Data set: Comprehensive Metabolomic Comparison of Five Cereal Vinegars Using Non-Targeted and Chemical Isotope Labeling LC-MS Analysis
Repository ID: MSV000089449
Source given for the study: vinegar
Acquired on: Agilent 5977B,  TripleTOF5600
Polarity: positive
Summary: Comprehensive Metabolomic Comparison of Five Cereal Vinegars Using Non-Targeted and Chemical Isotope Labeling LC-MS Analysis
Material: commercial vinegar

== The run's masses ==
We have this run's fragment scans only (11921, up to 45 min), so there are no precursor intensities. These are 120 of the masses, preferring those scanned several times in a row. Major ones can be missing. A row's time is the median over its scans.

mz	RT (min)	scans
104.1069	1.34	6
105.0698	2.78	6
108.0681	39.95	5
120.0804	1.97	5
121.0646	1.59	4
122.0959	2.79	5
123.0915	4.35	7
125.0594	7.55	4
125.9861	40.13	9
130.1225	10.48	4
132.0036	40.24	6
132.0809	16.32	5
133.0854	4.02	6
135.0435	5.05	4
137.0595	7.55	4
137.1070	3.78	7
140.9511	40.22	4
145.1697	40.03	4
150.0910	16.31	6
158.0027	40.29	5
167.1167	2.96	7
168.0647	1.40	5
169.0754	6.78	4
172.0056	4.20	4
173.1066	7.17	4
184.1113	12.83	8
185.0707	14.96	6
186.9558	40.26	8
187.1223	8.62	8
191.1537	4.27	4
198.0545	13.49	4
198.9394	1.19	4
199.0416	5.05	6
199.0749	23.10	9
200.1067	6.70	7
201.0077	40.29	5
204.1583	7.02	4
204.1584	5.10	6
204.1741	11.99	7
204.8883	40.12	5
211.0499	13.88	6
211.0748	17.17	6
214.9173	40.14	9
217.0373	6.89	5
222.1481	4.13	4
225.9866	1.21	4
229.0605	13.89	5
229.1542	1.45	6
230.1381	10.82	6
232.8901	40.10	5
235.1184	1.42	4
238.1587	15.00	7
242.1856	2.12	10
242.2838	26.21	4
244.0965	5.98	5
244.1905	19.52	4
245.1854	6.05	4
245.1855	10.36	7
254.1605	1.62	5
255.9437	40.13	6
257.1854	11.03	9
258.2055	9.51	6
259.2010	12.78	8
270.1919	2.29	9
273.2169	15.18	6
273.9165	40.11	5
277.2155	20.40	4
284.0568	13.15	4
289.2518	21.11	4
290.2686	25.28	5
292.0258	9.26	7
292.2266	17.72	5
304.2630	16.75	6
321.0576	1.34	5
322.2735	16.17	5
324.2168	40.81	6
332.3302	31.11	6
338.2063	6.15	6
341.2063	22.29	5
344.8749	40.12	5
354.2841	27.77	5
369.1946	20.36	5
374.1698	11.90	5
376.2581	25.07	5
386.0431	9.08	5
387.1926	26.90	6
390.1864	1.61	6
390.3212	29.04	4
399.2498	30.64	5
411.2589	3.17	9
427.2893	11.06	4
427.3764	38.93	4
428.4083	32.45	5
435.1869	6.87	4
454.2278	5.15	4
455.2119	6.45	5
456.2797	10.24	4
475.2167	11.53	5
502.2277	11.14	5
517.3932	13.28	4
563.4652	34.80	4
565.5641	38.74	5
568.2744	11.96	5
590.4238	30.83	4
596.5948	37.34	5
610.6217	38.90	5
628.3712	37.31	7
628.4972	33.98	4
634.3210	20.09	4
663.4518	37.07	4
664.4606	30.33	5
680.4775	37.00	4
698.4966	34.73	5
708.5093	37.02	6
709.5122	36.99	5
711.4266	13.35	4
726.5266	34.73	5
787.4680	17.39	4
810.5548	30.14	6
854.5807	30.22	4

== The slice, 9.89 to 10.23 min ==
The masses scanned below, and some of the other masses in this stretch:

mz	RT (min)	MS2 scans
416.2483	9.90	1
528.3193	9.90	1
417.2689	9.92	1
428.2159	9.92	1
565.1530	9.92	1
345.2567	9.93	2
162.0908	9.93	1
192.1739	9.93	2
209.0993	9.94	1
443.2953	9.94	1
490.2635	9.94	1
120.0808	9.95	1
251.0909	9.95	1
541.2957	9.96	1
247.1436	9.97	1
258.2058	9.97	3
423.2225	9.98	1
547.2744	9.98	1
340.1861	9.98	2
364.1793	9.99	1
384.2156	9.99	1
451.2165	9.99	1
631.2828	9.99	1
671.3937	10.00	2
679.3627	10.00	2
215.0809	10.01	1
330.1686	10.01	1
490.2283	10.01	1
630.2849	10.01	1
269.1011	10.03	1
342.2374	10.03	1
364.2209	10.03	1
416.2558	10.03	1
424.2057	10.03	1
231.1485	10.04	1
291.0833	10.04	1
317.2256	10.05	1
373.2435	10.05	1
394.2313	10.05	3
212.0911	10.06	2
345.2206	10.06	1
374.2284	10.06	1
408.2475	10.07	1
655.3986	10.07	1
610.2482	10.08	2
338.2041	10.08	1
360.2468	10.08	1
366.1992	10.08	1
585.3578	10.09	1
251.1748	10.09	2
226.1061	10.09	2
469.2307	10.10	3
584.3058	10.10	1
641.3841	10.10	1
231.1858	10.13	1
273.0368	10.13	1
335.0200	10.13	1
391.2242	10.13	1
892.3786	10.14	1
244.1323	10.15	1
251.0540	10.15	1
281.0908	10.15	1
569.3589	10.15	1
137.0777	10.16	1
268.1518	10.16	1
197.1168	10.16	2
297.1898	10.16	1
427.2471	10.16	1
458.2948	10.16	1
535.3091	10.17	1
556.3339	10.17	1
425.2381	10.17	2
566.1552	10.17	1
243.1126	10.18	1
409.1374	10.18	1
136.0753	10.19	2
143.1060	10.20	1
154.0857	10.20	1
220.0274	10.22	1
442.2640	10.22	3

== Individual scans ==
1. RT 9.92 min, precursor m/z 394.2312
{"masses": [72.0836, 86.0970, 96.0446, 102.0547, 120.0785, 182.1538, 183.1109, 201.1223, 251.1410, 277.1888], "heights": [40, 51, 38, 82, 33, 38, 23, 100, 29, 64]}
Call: By mass alone: 102.0547 C4H8NO2+, 86.0970 C5H12N+. Often a marker: 86.0970 (leucine or isoleucine immonium); isomers are possible.

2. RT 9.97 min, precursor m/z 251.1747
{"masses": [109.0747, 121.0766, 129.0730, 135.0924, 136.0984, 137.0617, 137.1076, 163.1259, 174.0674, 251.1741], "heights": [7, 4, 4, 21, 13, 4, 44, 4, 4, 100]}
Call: By mass alone: 137.1076 C8H13N2+.

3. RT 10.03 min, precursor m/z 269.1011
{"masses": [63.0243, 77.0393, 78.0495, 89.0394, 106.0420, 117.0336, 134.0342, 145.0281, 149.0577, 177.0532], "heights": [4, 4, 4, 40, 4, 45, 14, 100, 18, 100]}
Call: Ion formula C13H17O6+; adduct and structure open. Likely class: Cinnamic acids and derivatives.
Peaks:
  145.0281 C9H5O2+
  117.0336 C8H5O+
  89.0394 C7H5+
  77.0393 C6H5+

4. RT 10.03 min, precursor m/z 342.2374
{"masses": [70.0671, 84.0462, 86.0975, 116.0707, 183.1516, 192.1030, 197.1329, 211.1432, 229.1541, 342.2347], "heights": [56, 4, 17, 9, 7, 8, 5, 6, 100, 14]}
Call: Likely formula C17H31N3O4 ([M+H]+, ion C17H32N3O4+). Likely class: Carboxylic acids and derivatives.
Structure candidates for C17H31N3O4 [M+H]+, most likely first:
  13% diprotin A, CCC(C)C(N)C(=O)N1CCCC1C(=O)NC(C(=O)O)C(C)CC
  5% Ile-Leu-Pro, CCC(C)C(N)C(=O)NC(CC(C)C)C(=O)N1CCCC1C(=O)O
  4% Ile-Ile-Pro, CCC(C)C(N)C(=O)NC(C(=O)N1CCCC1C(=O)O)C(C)CC
  78% none of these
Peaks:
  229.1541 C11H21N2O3+
  211.1432 C11H19N2O2+
  197.1329 C15H17+
  116.0707 C5H10NO2+
  86.0975 C5H12N+

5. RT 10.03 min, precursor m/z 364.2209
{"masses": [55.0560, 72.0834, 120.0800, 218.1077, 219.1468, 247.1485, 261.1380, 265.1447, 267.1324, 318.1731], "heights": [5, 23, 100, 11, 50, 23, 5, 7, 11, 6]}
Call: Tentatively Val-Phe-Val, CC(C)C(N)C(=O)NC(Cc1ccccc1)C(=O)NC(C(=O)O)C(C)C or a related isomer (C19H29N3O4, [M+H]+). Likely class: Polypeptides.
Peaks:
  267.1324 C13H19N2O4+ (loss of C6H11N)
  265.1447 C15H21O4+ (loss of C4H9N3)
  261.1380 C18H17N2+
  218.1077 C17H14+•
  120.0800 C8H10N+

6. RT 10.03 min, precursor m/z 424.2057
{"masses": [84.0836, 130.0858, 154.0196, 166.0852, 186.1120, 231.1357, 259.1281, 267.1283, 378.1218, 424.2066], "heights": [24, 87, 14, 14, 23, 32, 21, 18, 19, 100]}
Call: Tentative composition C20H30N3O7+.
Structure candidates for C20H29N3O7 [M+H]+, most likely first:
  11% CCOC(=O)CCC(N)C(=O)NC(C(=O)NC(Cc1ccccc1)C(=O)O)C(C)O (in silico)
  89% none of these
Peaks:
  424.2066 precursor
  259.1281 C11H19N2O5+
  231.1357 C10H19N2O4+
  186.1120 C9H16NO3+
  130.0858 C6H12NO2+

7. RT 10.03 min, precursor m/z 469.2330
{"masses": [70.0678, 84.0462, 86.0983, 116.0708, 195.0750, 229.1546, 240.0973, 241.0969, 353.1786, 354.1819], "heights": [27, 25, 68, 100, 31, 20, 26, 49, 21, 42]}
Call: Tentative composition C26H33N2O6+.
Peaks:
  354.1819 C22H26O4+•
  353.1786 C25H23NO+•
  241.0969 C14H13N2O2+
  229.1546 C11H21N2O3+
  116.0708 C5H10NO2+

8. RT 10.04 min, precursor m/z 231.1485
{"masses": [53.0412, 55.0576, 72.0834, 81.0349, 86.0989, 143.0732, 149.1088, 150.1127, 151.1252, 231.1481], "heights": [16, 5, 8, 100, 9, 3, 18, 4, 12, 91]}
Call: Tentative composition C14H19N2O+. The call may need more than this one scan.

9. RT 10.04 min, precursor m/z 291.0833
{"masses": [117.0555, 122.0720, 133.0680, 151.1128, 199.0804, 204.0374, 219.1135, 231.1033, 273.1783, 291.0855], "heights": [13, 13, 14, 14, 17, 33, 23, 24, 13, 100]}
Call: Ion formula C13H16NaO6+; adduct and structure open. Another ion of the same compound would help confirm this.

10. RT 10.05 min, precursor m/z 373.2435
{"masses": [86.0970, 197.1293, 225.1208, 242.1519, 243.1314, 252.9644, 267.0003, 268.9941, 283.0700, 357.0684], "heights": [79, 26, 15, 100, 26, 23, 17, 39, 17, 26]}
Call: Tentative composition C17H33N4O5+.
Structure candidates for C17H32N4O5 [M+H]+, most likely first:
  13% Gln-Ile-Ile, CCC(C)C(NC(=O)C(NC(=O)C(N)CCC(N)=O)C(C)CC)C(=O)O
  12% Leu-Gln-Ile, CCC(C)C(NC(=O)C(CCC(N)=O)NC(=O)C(N)CC(C)C)C(=O)O
  9% Gln-Ile-Leu, CCC(C)C(NC(=O)C(N)CCC(N)=O)C(=O)NC(CC(C)C)C(=O)O
  9% Ile-Gln-Ile, CCC(C)C(N)C(=O)NC(CCC(N)=O)C(=O)NC(C(=O)O)C(C)CC
  7% Leu-Gln-Leu, CC(C)CC(N)C(=O)NC(CCC(N)=O)C(=O)NC(CC(C)C)C(=O)O
  50% none of these
Peaks:
  225.1208 C6H17N4O5+
  197.1293 C10H17N2O2+
  86.0970 C5H12N+

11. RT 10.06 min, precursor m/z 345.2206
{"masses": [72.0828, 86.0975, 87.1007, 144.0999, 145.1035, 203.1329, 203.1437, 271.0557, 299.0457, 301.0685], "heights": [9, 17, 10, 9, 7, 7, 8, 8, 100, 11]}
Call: By mass alone: 86.0975 C5H12N+. Often a marker: 86.0975 (leucine or isoleucine immonium); isomers are possible.

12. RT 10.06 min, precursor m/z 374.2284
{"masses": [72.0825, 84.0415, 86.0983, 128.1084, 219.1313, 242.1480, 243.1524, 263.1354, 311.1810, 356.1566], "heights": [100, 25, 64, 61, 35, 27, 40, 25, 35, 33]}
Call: Unassigned.

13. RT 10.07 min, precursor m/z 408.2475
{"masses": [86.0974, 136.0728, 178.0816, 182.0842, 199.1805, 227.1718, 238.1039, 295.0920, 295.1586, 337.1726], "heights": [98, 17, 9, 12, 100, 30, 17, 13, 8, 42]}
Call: Tentatively Ile-Ile-Tyr, CCC(C)C(N)C(=O)NC(C(=O)NC(Cc1ccc(O)cc1)C(=O)O)C(C)CC or a related isomer (C21H33N3O5, [M+H]+). Likely class: Polypeptides.
Structure candidates for C21H33N3O5 [M+H]+, most likely first:
  7% Ile-Ile-Tyr, CCC(C)C(N)C(=O)NC(C(=O)NC(Cc1ccc(O)cc1)C(=O)O)C(C)CC
  7% Ile-Leu-Tyr, CCC(C)C(N)C(=O)NC(CC(C)C)C(=O)NC(Cc1ccc(O)cc1)C(=O)O
  6% Leu-Leu-Tyr, CC(C)CC(N)C(=O)NC(CC(C)C)C(=O)NC(Cc1ccc(O)cc1)C(=O)O
  6% Leu-Ile-Tyr, CCC(C)C(NC(=O)C(N)CC(C)C)C(=O)NC(Cc1ccc(O)cc1)C(=O)O
  74% none of these
Peaks:
  199.1805 C11H23N2O+
  182.0842 C12H10N2+•
  178.0816 C5H12N3O4+
  86.0974 C5H12N+

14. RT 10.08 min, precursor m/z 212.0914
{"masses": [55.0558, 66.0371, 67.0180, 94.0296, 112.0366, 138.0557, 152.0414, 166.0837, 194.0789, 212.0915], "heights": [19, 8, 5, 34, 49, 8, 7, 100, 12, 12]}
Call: Likely formula C10H13NO4 ([M+H]+, ion C10H14NO4+).

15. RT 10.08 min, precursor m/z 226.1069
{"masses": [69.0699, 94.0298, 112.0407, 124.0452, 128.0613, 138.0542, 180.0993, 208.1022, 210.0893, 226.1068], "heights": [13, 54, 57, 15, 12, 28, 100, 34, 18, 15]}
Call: Likely formula C11H15NO4 ([M+H]+, ion C11H16NO4+).

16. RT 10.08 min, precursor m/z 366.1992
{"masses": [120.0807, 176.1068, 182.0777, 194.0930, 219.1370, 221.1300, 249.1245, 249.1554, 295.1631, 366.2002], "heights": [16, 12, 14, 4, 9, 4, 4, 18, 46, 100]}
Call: Likely formula C16H29N3O5 ([M+Na]+, ion C16H29N3NaO5+). Another ion of the same compound would help confirm this.
Peaks:
  366.2002 precursor
  295.1631 C13H24N2NaO4+ (loss of C3H5NO)
  249.1245 C13H17N2O3+
  176.1068 C11H14NO+
  120.0807 C8H10N+

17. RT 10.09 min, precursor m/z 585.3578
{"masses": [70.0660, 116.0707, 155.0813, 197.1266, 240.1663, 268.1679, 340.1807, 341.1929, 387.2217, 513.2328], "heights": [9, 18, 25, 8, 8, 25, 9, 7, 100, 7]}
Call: Tentative composition C27H49N6O8+. The call may need more than this one scan.
Peaks:
  340.1807 C11H26N5O7+
  240.1663 C7H22N5O4+
  155.0813 C7H11N2O2+
  116.0707 C5H10NO2+
  70.0660 C4H8N+

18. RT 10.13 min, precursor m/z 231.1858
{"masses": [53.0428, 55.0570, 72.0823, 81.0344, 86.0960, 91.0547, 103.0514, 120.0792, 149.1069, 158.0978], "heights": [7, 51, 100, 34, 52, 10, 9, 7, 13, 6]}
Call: By mass alone: 149.1069 C9H13N2+, 91.0547 C7H7+, 86.0960 C5H12N+. Often a marker: 86.0960 (leucine or isoleucine immonium); isomers are possible.

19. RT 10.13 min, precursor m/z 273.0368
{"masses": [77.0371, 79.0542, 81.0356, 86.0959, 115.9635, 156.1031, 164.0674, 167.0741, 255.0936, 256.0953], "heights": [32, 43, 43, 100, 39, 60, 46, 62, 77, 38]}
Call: By mass alone: 79.0542 C6H7+.

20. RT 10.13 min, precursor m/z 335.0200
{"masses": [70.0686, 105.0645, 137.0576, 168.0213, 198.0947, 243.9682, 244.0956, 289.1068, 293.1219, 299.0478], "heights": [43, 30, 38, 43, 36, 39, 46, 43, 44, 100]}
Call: Not annotated.

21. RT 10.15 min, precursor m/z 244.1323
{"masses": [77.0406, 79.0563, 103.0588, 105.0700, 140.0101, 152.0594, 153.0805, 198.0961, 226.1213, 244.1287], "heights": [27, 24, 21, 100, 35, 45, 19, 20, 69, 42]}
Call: Likely formula C15H17NO2 ([M+H]+, ion C15H18NO2+). Some main peaks are unassigned, so the spectrum may be mixed.

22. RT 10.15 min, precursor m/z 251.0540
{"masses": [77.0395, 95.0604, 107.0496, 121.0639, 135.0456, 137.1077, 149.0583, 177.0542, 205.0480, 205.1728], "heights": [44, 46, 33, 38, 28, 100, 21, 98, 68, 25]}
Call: Likely formula C12H10O6 ([M+H]+, ion C12H11O6+).

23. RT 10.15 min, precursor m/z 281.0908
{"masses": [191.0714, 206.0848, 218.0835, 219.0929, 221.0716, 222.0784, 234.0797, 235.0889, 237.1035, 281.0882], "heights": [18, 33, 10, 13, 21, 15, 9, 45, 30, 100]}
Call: Precursor loses C2H4O2 to 221.0716.

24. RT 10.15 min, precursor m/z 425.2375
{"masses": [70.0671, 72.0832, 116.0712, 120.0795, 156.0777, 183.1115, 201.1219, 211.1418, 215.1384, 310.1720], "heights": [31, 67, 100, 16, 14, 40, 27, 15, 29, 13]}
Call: Tentative composition C20H33N4O6+. Another ion of the same compound would help confirm this.

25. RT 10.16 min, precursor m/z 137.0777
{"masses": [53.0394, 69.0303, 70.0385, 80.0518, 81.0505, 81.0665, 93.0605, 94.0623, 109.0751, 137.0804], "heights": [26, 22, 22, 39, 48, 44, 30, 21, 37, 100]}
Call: Tentative composition C8H10NO+. What was isolated is the M+1 isotope of that ion.

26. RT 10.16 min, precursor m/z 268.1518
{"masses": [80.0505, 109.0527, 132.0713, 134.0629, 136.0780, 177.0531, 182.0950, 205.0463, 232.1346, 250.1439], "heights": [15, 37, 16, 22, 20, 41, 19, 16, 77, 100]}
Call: Unassigned.

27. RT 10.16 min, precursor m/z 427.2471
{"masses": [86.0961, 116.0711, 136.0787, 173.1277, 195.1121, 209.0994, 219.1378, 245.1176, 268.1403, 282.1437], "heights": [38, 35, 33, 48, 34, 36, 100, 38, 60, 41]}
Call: By mass alone: 116.0711 C5H10NO2+, 86.0961 C5H12N+. Often a marker: 86.0961 (leucine or isoleucine immonium); isomers are possible.

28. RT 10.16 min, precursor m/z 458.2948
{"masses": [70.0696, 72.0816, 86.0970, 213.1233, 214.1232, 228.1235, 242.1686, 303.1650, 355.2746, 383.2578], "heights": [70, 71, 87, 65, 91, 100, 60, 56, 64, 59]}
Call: By mass alone: 86.0970 C5H12N+, 72.0816 C4H10N+. Often a marker: 86.0970 (leucine or isoleucine immonium); isomers are possible.

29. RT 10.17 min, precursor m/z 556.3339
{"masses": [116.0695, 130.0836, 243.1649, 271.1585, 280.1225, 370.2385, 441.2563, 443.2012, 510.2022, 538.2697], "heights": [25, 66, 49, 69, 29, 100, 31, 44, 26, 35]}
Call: Not annotated.

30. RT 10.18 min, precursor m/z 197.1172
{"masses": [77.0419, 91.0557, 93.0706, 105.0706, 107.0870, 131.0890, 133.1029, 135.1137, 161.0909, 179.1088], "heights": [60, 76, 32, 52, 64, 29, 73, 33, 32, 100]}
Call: Ion formula C11H17O3+; adduct and structure open. A better scan would help confirm this. Some main peaks are unassigned, so the spectrum may be mixed.

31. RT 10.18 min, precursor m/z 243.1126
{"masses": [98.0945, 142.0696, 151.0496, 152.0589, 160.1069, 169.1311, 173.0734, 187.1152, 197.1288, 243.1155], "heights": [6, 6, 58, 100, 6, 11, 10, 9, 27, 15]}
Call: Tentative composition C14H15N2O2+. Another ion of the same compound would help confirm this.
Peaks:
  243.1155 precursor
  152.0589 C7H8N2O2+•
  151.0496 C7H7N2O2+ (loss of C7H8)

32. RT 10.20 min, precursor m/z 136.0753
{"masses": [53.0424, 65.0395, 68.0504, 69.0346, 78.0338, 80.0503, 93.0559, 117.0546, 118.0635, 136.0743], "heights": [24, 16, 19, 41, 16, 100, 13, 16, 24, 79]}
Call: Tentative formulas, best first: C8H10NO+ 0.92. Under C8H10NO+: assigned ions: 80.0503 C5H6N+, 78.0338 C5H4N+, 69.0346 C4H5O+, 68.0504 C4H6N+, 65.0395 C5H5+.

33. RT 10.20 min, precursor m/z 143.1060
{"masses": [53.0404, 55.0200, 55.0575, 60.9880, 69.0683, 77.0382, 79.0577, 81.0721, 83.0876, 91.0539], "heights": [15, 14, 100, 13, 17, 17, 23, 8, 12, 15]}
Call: Likely formula C8H14O2 ([M+H]+, ion C8H15O2+). Some main peaks are unassigned, so the spectrum may be mixed.

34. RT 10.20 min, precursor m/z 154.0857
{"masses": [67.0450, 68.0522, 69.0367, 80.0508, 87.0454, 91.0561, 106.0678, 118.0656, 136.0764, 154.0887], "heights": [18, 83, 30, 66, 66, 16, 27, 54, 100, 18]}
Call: Ion formula C8H12NO2+; adduct and structure open. Another ion of the same compound would help confirm this.

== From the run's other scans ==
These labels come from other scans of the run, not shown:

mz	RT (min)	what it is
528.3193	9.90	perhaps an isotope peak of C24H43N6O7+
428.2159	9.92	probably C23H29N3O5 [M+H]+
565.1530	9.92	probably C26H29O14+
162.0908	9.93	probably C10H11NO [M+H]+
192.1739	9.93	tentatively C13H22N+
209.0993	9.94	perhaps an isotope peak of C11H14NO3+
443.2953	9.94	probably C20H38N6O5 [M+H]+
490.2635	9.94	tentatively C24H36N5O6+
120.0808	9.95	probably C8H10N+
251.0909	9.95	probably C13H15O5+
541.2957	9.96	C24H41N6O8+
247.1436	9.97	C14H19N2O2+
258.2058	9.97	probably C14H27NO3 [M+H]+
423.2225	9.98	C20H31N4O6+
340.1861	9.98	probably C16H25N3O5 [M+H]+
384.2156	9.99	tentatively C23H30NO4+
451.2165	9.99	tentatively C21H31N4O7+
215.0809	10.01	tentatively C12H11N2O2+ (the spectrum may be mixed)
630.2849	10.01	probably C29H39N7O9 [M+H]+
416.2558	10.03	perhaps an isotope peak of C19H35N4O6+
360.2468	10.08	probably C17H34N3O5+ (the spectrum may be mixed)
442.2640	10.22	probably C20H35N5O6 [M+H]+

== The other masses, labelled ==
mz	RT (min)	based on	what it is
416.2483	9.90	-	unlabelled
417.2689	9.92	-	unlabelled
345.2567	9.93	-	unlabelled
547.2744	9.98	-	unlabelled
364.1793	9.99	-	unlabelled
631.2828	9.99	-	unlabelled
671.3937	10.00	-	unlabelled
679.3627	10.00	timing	probably [2M+H]+ of the molecule that gives 340.1861 (C16H25N3O5)
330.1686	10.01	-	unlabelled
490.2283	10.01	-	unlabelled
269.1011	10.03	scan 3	C13H17O6+
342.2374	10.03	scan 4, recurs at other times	probably C17H31N3O4 [M+H]+ (perhaps background, or a peak's tail)
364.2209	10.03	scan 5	tentatively Val-Phe-Val or an isomer, C19H29N3O4 [M+H]+
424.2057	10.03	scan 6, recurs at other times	tentatively C20H30N3O7+ (perhaps background, or a peak's tail)
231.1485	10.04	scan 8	tentatively C14H19N2O+
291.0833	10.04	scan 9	probably C13H16NaO6+
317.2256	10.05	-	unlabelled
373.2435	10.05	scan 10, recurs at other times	tentatively C17H33N4O5+ (perhaps background, or a peak's tail)
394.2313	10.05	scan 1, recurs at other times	unlabelled (perhaps background, or a peak's tail)
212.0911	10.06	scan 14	probably C10H13NO4 [M+H]+
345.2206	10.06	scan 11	unlabelled
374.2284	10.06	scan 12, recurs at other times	unlabelled (perhaps background, or a peak's tail)
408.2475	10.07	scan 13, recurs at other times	tentatively Ile-Ile-Tyr or an isomer, C21H33N3O5 [M+H]+ (perhaps background, or a peak's tail)
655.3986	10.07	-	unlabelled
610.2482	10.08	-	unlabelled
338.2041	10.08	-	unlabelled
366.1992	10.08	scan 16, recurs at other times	probably C16H29N3O5 [M+Na]+ (perhaps background, or a peak's tail)
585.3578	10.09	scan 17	tentatively C27H49N6O8+
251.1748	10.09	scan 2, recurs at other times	unlabelled (perhaps background, or a peak's tail)
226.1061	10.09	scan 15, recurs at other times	probably C11H15NO4 [M+H]+ (perhaps background, or a peak's tail)
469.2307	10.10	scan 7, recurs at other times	tentatively C26H33N2O6+ (perhaps background, or a peak's tail)
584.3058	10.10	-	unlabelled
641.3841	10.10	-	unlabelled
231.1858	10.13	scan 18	unlabelled
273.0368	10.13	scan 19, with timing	probably [M+Na]+ of the molecule that gives 251.0540 (C12H10O6)
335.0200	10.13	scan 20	unlabelled
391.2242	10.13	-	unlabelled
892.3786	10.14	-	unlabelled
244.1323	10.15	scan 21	probably C15H17NO2 [M+H]+ (the spectrum may be mixed)
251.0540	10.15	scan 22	probably C12H10O6 [M+H]+
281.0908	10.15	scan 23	unlabelled
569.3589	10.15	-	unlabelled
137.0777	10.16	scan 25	perhaps an isotope peak of C8H10NO+
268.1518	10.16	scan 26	unlabelled
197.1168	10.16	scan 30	probably C11H17O3+ (the spectrum may be mixed)
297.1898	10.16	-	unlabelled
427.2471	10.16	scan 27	unlabelled
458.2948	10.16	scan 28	unlabelled
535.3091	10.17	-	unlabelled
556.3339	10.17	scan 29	unlabelled
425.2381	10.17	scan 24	tentatively C20H33N4O6+
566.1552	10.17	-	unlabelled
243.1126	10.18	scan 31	tentatively C14H15N2O2+
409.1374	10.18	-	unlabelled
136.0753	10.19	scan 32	unlabelled
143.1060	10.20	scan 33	probably C8H14O2 [M+H]+ (the spectrum may be mixed)
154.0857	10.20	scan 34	probably C8H12NO2+
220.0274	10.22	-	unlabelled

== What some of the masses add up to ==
- At 9.98 min, 2 masses probably come from one molecule, C16H25N3O5: 340.1861 [M+H]+ and 679.3627 [2M+H]+.
- At 10.15 min, 2 masses probably come from one molecule, C12H10O6: 251.0540 [M+H]+ and 273.0368 [M+Na]+.